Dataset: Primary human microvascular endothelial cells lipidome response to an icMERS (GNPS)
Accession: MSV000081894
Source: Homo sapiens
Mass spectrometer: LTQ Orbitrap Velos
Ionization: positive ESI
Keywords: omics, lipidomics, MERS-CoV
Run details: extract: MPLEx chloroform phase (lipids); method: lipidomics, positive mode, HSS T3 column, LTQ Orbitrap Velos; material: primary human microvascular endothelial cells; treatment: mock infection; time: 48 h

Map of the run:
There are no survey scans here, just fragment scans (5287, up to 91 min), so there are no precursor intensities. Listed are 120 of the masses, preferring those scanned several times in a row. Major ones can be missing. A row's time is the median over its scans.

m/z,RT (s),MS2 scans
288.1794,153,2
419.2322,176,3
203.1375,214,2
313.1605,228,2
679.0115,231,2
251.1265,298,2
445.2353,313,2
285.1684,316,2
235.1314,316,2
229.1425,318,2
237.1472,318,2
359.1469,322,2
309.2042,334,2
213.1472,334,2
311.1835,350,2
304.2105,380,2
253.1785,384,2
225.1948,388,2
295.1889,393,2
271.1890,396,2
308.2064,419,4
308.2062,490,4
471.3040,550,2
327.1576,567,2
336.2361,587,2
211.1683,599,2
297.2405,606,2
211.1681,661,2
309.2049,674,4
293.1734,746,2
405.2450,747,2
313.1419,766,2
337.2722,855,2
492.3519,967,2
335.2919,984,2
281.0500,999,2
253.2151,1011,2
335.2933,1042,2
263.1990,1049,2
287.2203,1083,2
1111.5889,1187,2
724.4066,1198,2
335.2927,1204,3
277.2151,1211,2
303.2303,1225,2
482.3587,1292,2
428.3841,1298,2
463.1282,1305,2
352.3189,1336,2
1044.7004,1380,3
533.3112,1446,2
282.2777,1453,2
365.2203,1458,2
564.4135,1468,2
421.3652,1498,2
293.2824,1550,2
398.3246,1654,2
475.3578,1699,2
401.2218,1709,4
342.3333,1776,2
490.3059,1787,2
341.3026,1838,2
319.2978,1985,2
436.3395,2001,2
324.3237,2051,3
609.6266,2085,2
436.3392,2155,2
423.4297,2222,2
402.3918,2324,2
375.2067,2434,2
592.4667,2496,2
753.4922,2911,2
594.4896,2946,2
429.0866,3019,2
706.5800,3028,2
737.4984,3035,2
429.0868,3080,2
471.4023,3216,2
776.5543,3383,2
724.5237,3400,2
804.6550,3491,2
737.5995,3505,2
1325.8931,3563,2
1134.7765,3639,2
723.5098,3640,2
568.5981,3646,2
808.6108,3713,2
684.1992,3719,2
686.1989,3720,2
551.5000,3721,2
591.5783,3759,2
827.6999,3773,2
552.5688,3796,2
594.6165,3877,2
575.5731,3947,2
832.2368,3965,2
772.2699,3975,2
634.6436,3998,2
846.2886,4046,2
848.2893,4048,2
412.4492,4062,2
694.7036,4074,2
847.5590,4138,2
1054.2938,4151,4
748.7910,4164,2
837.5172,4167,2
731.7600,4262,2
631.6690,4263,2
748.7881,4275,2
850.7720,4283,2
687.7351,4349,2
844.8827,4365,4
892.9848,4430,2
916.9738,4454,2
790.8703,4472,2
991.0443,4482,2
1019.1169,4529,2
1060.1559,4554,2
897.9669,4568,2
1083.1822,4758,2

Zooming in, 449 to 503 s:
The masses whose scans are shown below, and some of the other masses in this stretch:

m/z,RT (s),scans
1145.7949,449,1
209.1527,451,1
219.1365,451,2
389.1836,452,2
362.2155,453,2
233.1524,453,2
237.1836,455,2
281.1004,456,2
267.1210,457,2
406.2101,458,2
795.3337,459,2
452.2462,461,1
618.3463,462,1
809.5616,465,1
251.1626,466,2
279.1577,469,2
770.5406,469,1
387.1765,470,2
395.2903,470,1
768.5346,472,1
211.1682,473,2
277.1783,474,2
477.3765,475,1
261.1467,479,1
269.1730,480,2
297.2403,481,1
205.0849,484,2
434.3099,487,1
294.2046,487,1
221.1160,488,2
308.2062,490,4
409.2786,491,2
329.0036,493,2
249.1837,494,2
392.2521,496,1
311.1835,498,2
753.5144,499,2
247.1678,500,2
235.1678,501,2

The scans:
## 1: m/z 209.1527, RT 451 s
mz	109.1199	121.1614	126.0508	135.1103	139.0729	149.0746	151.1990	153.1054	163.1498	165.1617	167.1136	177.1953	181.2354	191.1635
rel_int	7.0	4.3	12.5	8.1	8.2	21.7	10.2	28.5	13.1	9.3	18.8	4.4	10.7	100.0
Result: Composition C13H21O2+; not identified further. This scan alone may not settle the call. Much of the strong signal is not assigned to this ion.

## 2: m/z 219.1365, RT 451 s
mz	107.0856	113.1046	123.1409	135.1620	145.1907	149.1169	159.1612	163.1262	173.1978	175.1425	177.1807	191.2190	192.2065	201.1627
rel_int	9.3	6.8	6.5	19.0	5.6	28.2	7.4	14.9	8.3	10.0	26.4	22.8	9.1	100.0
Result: Composition C14H19O2+; not identified further. This scan alone may not settle the call. Much of the strong signal is not assigned to this ion.

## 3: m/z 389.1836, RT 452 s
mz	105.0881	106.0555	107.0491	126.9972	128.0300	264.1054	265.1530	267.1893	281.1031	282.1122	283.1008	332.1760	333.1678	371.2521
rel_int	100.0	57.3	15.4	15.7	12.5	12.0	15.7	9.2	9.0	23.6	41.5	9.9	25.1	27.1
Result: Small ions: 107.0491 C7H7O+.

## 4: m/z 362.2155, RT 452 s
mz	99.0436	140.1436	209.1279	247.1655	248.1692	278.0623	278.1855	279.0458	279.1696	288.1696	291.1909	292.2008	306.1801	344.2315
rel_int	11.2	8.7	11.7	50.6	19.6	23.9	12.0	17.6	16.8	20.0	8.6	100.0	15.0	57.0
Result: Best ion formula, uncertain: C17H32NO7+. This spectrum alone may not be enough to confirm it.

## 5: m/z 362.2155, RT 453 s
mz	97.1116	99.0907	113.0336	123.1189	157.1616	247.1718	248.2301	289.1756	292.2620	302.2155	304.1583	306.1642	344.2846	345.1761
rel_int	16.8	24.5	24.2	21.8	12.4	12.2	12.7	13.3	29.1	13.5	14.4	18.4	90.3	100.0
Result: Small ions: 113.0336 C4H5N2O2+, 99.0907 C5H11N2+.

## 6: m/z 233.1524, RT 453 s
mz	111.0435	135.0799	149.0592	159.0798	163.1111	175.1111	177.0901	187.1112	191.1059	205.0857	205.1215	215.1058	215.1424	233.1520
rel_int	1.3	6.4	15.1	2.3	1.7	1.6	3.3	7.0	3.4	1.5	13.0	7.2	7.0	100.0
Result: Ion C15H21O2+, likely [M+H]+ of C15H20O2; structure open. Confidence 0.88.
Fragment ions:
- 111.0435 C6H7O2+ loss of C9H14
- 135.0799 C9H11O+ loss of C6H10O
- 149.0592 C9H9O2+ loss of C6H12
- 159.0798 C11H11O+ loss of C4H10O
- 163.1111 C11H15O+ loss of C4H6O
- 175.1111 C12H15O+ loss of C3H6O
- 177.0901 C11H13O2+ loss of C4H8
- 187.1112 C13H15O+ loss of C2H6O
- 191.1059 C12H15O2+ loss of C3H6
- 205.1215 C13H17O2+ loss of C2H4
- 215.1424 C15H19O+ loss of H2O
- 233.1520 C15H21O2+ (precursor)

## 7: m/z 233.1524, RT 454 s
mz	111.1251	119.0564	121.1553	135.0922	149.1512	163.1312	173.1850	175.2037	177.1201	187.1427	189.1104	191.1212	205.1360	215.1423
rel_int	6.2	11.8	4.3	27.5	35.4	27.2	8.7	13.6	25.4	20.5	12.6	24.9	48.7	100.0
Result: Composition C15H21O2+; not identified further. Much of the strong signal is not assigned to this ion.

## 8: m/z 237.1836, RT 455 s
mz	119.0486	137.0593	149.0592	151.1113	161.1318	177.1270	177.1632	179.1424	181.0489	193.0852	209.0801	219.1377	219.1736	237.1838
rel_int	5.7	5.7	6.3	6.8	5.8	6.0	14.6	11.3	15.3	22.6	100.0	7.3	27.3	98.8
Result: Ion C15H25O2+, likely [M+H]+ of C15H24O2; structure open.

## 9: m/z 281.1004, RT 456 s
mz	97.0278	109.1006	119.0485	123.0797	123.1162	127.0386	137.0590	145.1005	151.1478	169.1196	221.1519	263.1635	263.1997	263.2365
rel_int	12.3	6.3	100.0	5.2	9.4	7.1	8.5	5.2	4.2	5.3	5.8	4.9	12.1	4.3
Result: C14H17O6+ fits the precursor's mass; [M+H]+ of C14H16O6. Structure not assigned.
Fragment ions:
- 97.0278 C5H5O2+ loss of C9H12O4
- 109.1006 C8H13+ loss of C6H4O6
- 119.0485 C8H7O+ loss of C6H10O5
- 123.0797 C8H11O+ loss of C6H6O5
- 127.0386 C6H7O3+ loss of C8H10O3
- 137.0590 C8H9O2+ loss of C6H8O4
- 145.1005 C11H13+ loss of C3H4O6

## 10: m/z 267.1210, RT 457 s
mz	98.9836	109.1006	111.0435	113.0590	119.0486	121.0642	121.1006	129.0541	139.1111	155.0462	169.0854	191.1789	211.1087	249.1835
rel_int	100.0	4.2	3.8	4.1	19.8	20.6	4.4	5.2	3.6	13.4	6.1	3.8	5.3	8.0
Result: Neutral losses: C6H10O4 to 121.0642. Small ions: 129.0541 C6H9O3+, 121.0642 C8H9O+.

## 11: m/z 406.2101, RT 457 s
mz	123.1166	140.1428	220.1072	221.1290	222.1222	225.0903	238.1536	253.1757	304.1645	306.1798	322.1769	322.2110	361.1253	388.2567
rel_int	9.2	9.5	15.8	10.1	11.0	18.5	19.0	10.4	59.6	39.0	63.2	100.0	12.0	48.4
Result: Small ions: 140.1428 C9H18N+, 123.1166 C9H15+.

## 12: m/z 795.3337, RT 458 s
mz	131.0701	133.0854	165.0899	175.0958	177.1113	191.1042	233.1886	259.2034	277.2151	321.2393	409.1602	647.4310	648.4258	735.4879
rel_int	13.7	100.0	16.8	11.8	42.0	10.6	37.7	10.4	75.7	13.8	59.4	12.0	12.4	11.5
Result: Best ion formula, uncertain: C44H52NaO12+. Confidence 0.51.
Fragment ions:
- 131.0701 C6H11O3+
- 165.0899 C10H13O2+
- 175.0958 C8H15O4+
- 191.1042 C10H16NaO2+
- 233.1886 C16H25O+
- 277.2151 C18H29O2+
- 321.2393 C18H34NaO3+
- 409.1602 C22H26NaO6+

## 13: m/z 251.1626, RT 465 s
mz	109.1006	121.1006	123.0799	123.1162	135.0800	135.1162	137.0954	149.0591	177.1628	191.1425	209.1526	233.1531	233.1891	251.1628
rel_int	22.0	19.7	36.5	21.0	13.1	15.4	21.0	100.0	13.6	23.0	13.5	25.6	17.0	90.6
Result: Composition C15H23O3+; not identified further. Confidence 1.00.
Fragment ions:
- 109.1006 C8H13+ loss of C7H10O3
- 121.1006 C9H13+ loss of C6H10O3
- 123.0799 C8H11O+ loss of C7H12O2
- 123.1162 C9H15+ loss of C6H8O3
- 135.0800 C9H11O+ loss of C6H12O2
- 135.1162 C10H15+ loss of C5H8O3
- 137.0954 C9H13O+ loss of C6H10O2
- 149.0591 C9H9O2+ loss of C6H14O
- 177.1628 C13H21+ loss of C2H2O3
- 191.1425 C13H19O+ loss of C2H4O2
- 209.1526 C13H21O2+ loss of C2H2O
- 233.1531 C15H21O2+ loss of H2O
- 251.1628 C15H23O3+ (precursor)

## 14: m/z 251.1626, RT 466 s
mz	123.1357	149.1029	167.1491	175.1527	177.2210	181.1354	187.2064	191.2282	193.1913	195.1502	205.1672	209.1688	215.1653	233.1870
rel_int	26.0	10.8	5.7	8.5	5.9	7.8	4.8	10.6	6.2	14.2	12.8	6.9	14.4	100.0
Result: Composition C15H23O3+; not identified further. This scan alone may not settle the call. Much of the strong signal is not assigned to this ion.

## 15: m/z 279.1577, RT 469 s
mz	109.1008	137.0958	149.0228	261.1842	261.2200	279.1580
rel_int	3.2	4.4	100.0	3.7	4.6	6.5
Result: Ion C16H23O4+, likely [M+H]+ of C16H22O4; structure open. Confidence 0.97. Class: Benzene and substituted derivatives.
Fragment ions:
- 137.0958 C9H13O+ loss of C7H10O3
- 149.0228 C8H5O3+ loss of C8H18O
- 279.1580 C16H23O4+ (precursor)

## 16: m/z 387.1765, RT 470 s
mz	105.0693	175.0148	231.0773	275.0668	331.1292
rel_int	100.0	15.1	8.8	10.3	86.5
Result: Ion C22H27O6+, likely [M+H]+ of C22H26O6; structure open. Much of the strong signal is not assigned to this ion.

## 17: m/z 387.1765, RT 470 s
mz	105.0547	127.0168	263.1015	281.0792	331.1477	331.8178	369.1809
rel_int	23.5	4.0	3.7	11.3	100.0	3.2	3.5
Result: Best ion formula, uncertain: C20H28NaO6+. Much of the strong signal is not assigned to this ion.

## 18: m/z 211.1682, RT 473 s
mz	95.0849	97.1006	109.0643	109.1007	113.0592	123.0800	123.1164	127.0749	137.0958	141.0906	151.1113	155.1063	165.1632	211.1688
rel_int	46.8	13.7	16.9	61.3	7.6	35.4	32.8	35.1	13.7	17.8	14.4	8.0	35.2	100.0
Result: Ion C13H23O2+, likely [M+H]+ of C13H22O2; structure open. Confidence 0.97.
Candidates for C13H22O2 [M+H]+, with the chance of each:
- 2-heptyl-3,4-dimethyl-2H-furan-5-one, CCCCCCCC1OC(=O)C(C)=C1C 0.17
- 5-methyl-3-(5-methylheptyl)furan-2(5H)-one, CCC(C)CCCCC1=CC(C)OC1=O 0.04
- 3-nonylideneoxolan-2-one, CCCCCCCCC=C1CCOC1=O 0.03
- other 0.76
Fragment ions:
- 95.0849 C7H11+ loss of C6H12O2
- 97.1006 C7H13+ loss of C6H10O2
- 109.0643 C7H9O+ loss of C6H14O
- 109.1007 C8H13+ loss of C5H10O2
- 113.0592 C6H9O2+ loss of C7H14
- 123.0800 C8H11O+ loss of C5H12O
- 123.1164 C9H15+ loss of C4H8O2
- 127.0749 C7H11O2+ loss of C6H12
- 137.0958 C9H13O+ loss of C4H10O
- 141.0906 C8H13O2+ loss of C5H10
- 151.1113 C10H15O+ loss of C3H8O
- 155.1063 C9H15O2+ loss of C4H8
- 165.1632 C12H21+ loss of CH2O2
- 211.1688 C13H23O2+ (precursor)

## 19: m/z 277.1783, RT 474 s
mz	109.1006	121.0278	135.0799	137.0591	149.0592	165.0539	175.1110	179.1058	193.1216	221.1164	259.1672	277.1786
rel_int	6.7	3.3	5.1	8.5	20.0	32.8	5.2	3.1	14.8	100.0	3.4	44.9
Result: Ion C17H25O3+, likely [M+H]+ of C17H24O3; structure open. Confidence 0.78.
Fragment ions:
- 109.1006 C8H13+ loss of C9H12O3
- 135.0799 C9H11O+ loss of C8H14O2
- 137.0591 C8H9O2+ loss of C9H16O
- 149.0592 C9H9O2+ loss of C8H16O
- 165.0539 C9H9O3+ loss of C8H16
- 175.1110 C12H15O+ loss of C5H10O2
- 193.1216 C12H17O2+ loss of C5H8O
- 221.1164 C13H17O3+ loss of C4H8
- 277.1786 C17H25O3+ (precursor)

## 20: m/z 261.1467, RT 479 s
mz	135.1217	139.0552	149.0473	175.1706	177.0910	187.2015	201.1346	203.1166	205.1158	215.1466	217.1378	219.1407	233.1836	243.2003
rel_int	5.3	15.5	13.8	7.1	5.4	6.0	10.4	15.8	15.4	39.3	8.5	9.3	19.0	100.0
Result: Best ion formula, uncertain: C16H21O3+. Another ion of the same compound would help confirm this.

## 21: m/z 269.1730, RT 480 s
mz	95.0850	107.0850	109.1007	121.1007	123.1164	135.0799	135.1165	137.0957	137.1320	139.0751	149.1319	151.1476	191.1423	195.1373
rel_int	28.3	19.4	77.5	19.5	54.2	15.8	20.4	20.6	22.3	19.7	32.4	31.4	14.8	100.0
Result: Ion C15H25O4+, likely [M+H]+ of C15H24O4; structure open. Confidence 0.87.
Fragment ions:
- 95.0850 C7H11+ loss of C8H14O4
- 107.0850 C8H11+ loss of C7H14O4
- 109.1007 C8H13+ loss of C7H12O4
- 121.1007 C9H13+ loss of C6H12O4
- 123.1164 C9H15+ loss of C6H10O4
- 135.0799 C9H11O+ loss of C6H14O3
- 135.1165 C10H15+ loss of C5H10O4
- 137.0957 C9H13O+ loss of C6H12O3
- 137.1320 C10H17+ loss of C5H8O4
- 139.0751 C8H11O2+ loss of C7H14O2
- 149.1319 C11H17+ loss of C4H8O4
- 151.1476 C11H19+ loss of C4H6O4
- 191.1423 C13H19O+ loss of C2H6O3
- 195.1373 C12H19O2+ loss of C3H6O2

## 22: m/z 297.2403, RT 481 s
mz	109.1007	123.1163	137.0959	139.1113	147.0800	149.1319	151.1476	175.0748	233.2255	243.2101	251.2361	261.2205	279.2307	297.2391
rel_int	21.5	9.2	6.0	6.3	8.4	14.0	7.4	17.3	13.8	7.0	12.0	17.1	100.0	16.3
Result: Ion C18H33O3+, likely [M+H]+ of C18H32O3; structure open. Confidence 0.76.
Fragment ions:
- 109.1007 C8H13+ loss of C10H20O3
- 123.1163 C9H15+ loss of C9H18O3
- 137.0959 C9H13O+ loss of C9H20O2
- 139.1113 C9H15O+ loss of C9H18O2
- 147.0800 C10H11O+
- 149.1319 C11H17+ loss of C7H16O3
- 151.1476 C11H19+ loss of C7H14O3
- 233.2255 C17H29+ loss of CH2O2 + H2O
- 243.2101 C18H27+ loss of 3 H2O
- 251.2361 C17H31O+ loss of CH2O2
- 261.2205 C18H29O+ loss of 2 H2O
- 279.2307 C18H31O2+ loss of H2O
- 297.2391 C18H33O3+ (precursor)

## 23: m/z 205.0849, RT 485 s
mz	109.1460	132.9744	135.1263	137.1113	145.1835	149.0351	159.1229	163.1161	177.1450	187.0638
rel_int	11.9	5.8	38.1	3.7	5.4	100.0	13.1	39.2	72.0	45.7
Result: Composition C12H13O3+; not identified further. This scan alone may not settle the call. Much of the strong signal is not assigned to this ion.

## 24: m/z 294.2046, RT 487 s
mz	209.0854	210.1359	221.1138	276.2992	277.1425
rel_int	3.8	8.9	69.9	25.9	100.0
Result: Composition C17H28NO3+; not identified further. This scan alone may not settle the call. Much of the strong signal is not assigned to this ion.

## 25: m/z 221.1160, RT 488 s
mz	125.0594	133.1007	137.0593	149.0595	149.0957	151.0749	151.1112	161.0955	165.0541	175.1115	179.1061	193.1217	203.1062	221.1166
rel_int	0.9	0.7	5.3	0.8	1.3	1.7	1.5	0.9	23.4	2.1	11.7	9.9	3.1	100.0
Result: Composition C13H17O3+; not identified further. Confidence 1.00.
Fragment ions:
- 137.0593 C8H9O2+ loss of C5H8O
- 149.0957 C10H13O+ loss of C3H4O2
- 151.0749 C9H11O2+ loss of C4H6O
- 151.1112 C10H15O+ loss of C3H2O2
- 165.0541 C9H9O3+ loss of C4H8
- 175.1115 C12H15O+ loss of CH2O2
- 179.1061 C11H15O2+ loss of C2H2O
- 193.1217 C12H17O2+ loss of CO
- 203.1062 C13H15O2+ loss of H2O
- 221.1166 C13H17O3+ (precursor)

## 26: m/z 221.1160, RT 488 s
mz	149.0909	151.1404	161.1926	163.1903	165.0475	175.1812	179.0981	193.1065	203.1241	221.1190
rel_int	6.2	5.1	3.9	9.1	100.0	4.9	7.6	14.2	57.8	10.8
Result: Best ion formula, uncertain: C13H17O3+. This scan alone may not settle the call. Much of the strong signal is not assigned to this ion.

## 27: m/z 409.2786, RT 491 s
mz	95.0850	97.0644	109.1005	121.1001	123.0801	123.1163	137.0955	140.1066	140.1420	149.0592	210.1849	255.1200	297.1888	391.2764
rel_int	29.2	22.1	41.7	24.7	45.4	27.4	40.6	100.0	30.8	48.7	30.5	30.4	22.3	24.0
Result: Best ion formula, uncertain: C21H37N4O4+. Another ion of the same compound would help confirm this. Confidence 0.79.
Fragment ions:
- 95.0850 C7H11+
- 97.0644 C6H9O+
- 109.1005 C8H13+
- 121.1001 C9H13+
- 123.0801 C8H11O+
- 123.1163 C9H15+
- 137.0955 C9H13O+
- 140.1066 C8H14NO+
- 140.1420 C9H18N+
- 149.0592 C9H9O2+
- 210.1849 C13H24NO+ loss of C8H13N3O3
- 255.1200 C11H17N3O4+•

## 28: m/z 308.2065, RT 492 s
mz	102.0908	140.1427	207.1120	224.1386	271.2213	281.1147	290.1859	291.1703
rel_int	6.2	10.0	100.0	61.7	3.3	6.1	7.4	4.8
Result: Small ions: 140.1427 C9H18N+, 102.0908 C5H12NO+.

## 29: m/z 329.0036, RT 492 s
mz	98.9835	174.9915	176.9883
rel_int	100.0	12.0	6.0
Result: Best ion formula, uncertain: C9H19Cl3O4P+. The selected precursor is its M+2 isotope peak. Confidence 0.55.

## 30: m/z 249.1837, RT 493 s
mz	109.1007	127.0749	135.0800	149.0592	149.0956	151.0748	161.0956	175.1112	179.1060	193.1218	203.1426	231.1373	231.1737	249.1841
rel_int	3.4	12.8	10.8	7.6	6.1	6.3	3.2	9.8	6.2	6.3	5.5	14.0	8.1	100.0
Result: Ion C16H25O2+, likely [M+H]+ of C16H24O2; structure open. Confidence 0.93.
Fragment ions:
- 109.1007 C8H13+ loss of C8H12O2
- 127.0749 C7H11O2+ loss of C9H14
- 135.0800 C9H11O+ loss of C7H14O
- 149.0592 C9H9O2+ loss of C7H16
- 149.0956 C10H13O+ loss of C6H12O
- 151.0748 C9H11O2+ loss of C7H14
- 161.0956 C11H13O+ loss of C5H12O
- 175.1112 C12H15O+ loss of C4H10O
- 179.1060 C11H15O2+ loss of C5H10
- 193.1218 C12H17O2+ loss of C4H8
- 203.1426 C14H19O+ loss of C2H6O
- 231.1737 C16H23O+ loss of H2O
- 249.1841 C16H25O2+ (precursor)

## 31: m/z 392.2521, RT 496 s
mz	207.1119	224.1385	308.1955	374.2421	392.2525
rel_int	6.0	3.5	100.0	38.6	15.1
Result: Ion C21H34N3O4+, likely [M+H]+ of C21H33N3O4; structure open. Confidence 0.99. Class: Benzene and substituted derivatives.
Candidates for C21H33N3O4 [M+H]+, with the chance of each:
- CC(C)(C)C(=O)Nc1cc(NC(=O)C(C)(C)C)c(O)c(NC(=O)C(C)(C)C)c1 (in silico) 0.04
- CC(C)CC(=O)Nc1cc(NC(=O)CC(C)C)c(O)c(NC(=O)CC(C)C)c1 (in silico) 0.04
- CCCCC(=O)Nc1cc(NC(=O)CCCC)c(O)c(NC(=O)CCCC)c1 (in silico) 0.03
- other 0.89
Fragment ions:
- 207.1119 C11H15N2O2+ loss of C10H19NO2
- 308.1955 C16H26N3O3+ loss of C5H8O
- 374.2421 C21H32N3O3+ loss of H2O
- 392.2525 C21H34N3O4+ (precursor)

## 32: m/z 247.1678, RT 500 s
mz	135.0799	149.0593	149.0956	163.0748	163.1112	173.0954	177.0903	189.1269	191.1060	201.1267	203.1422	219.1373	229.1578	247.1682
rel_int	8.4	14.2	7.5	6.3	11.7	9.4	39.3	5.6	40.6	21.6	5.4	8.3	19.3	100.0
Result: Composition C16H23O2+; not identified further. Confidence 1.00.
Candidates for C16H22O2 [M+H]+, with the chance of each:
- 3-(4-ethoxyphenyl)-2,2-diethylcyclobutan-1-one, CCOc1ccc(C2CC(=O)C2(CC)CC)cc1 0.10
- other 0.90
Fragment ions:
- 135.0799 C9H11O+ loss of C7H12O
- 149.0593 C9H9O2+ loss of C7H14
- 149.0956 C10H13O+ loss of C6H10O
- 163.0748 C10H11O2+ loss of C6H12
- 163.1112 C11H15O+ loss of C5H8O
- 173.0954 C12H13O+ loss of C4H10O
- 177.0903 C11H13O2+ loss of C5H10
- 189.1269 C13H17O+ loss of C3H6O
- 191.1060 C12H15O2+ loss of C4H8
- 201.1267 C14H17O+ loss of C2H6O
- 203.1422 C14H19O+ loss of C2H4O
- 219.1373 C14H19O2+ loss of C2H4
- 229.1578 C16H21O+ loss of H2O
- 247.1682 C16H23O2+ (precursor)

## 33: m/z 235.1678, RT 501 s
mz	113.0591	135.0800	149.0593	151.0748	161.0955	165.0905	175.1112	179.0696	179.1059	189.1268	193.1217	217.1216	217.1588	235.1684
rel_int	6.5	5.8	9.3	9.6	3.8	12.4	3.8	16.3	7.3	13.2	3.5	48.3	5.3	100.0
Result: Ion C15H23O2+, likely [M+H]+ of C15H22O2; structure open. Confidence 0.83.
Candidates for C15H22O2 [M+H]+, with the chance of each:
- Polygodial, CC1(C)CCCC2(C)C(C=O)C(C=O)=CCC12 0.06
- Acremeremophilane G, C=C(C)C1CC2(C)C(=CC1=O)CC(O)CC2C 0.05
- CC1(C)CCCC2(C)c3cocc3C(O)CC12 0.04
- 8beta-Hydroxy-3-longipinen-5-one, CC1=CC(=O)C2C3C1C2(C)C(O)CCC3(C)C 0.04
- other 0.81
Fragment ions:
- 113.0591 C6H9O2+ loss of C9H14
- 135.0800 C9H11O+ loss of C6H12O
- 149.0593 C9H9O2+ loss of C6H14
- 151.0748 C9H11O2+ loss of C6H12
- 161.0955 C11H13O+ loss of C4H10O
- 165.0905 C10H13O2+ loss of C5H10
- 175.1112 C12H15O+ loss of C3H8O
- 179.1059 C11H15O2+ loss of C4H8
- 189.1268 C13H17O+ loss of C2H6O
- 193.1217 C12H17O2+ loss of C3H6
- 217.1588 C15H21O+ loss of H2O
- 235.1684 C15H23O2+ (precursor)

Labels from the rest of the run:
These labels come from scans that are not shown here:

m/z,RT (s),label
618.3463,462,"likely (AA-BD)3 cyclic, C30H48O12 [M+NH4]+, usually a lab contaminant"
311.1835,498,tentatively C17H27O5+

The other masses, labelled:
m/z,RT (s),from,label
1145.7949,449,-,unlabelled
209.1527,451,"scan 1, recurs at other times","probably C13H21O2+ (the spectrum may be mixed) (perhaps background, or a peak's tail)"
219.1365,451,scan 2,probably C14H19O2+ (the spectrum may be mixed)
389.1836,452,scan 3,unlabelled
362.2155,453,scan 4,tentatively C17H32NO7+
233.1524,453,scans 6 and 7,probably C15H20O2 [M+H]+
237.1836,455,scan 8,probably C15H24O2 [M+H]+
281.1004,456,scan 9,probably C14H16O6 [M+H]+
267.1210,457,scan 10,unlabelled
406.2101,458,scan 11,unlabelled
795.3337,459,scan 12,tentatively C44H52NaO12+
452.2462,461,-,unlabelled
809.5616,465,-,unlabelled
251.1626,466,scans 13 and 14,C15H23O3+
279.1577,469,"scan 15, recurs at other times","probably C16H22O4 [M+H]+ (perhaps background, or a peak's tail)"
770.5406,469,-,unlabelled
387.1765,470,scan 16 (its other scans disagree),probably C22H26O6 [M+H]+ (the spectrum may be mixed)
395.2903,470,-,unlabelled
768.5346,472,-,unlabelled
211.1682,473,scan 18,probably C13H22O2 [M+H]+
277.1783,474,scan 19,probably C17H24O3 [M+H]+
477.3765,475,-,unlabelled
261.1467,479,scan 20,tentatively C16H21O3+
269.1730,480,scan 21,probably C15H24O4 [M+H]+
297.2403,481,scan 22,probably C18H32O3 [M+H]+
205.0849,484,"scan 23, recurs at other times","probably C12H13O3+ (the spectrum may be mixed) (perhaps background, or a peak's tail)"
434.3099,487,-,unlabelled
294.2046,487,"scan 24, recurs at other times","probably C17H28NO3+ (the spectrum may be mixed) (perhaps background, or a peak's tail)"
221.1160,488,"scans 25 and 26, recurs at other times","C13H17O3+ (perhaps background, or a peak's tail)"
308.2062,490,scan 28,unlabelled
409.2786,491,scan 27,tentatively C21H37N4O4+
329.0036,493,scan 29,perhaps an isotope peak of C9H19Cl3O4P+
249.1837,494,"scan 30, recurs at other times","probably C16H24O2 [M+H]+ (perhaps background, or a peak's tail)"
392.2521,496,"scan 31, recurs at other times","probably C21H33N3O4 [M+H]+ (perhaps background, or a peak's tail)"
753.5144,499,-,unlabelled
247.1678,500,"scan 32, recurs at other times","C16H23O2+ (perhaps background, or a peak's tail)"
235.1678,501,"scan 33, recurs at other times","probably C15H22O2 [M+H]+ (perhaps background, or a peak's tail)"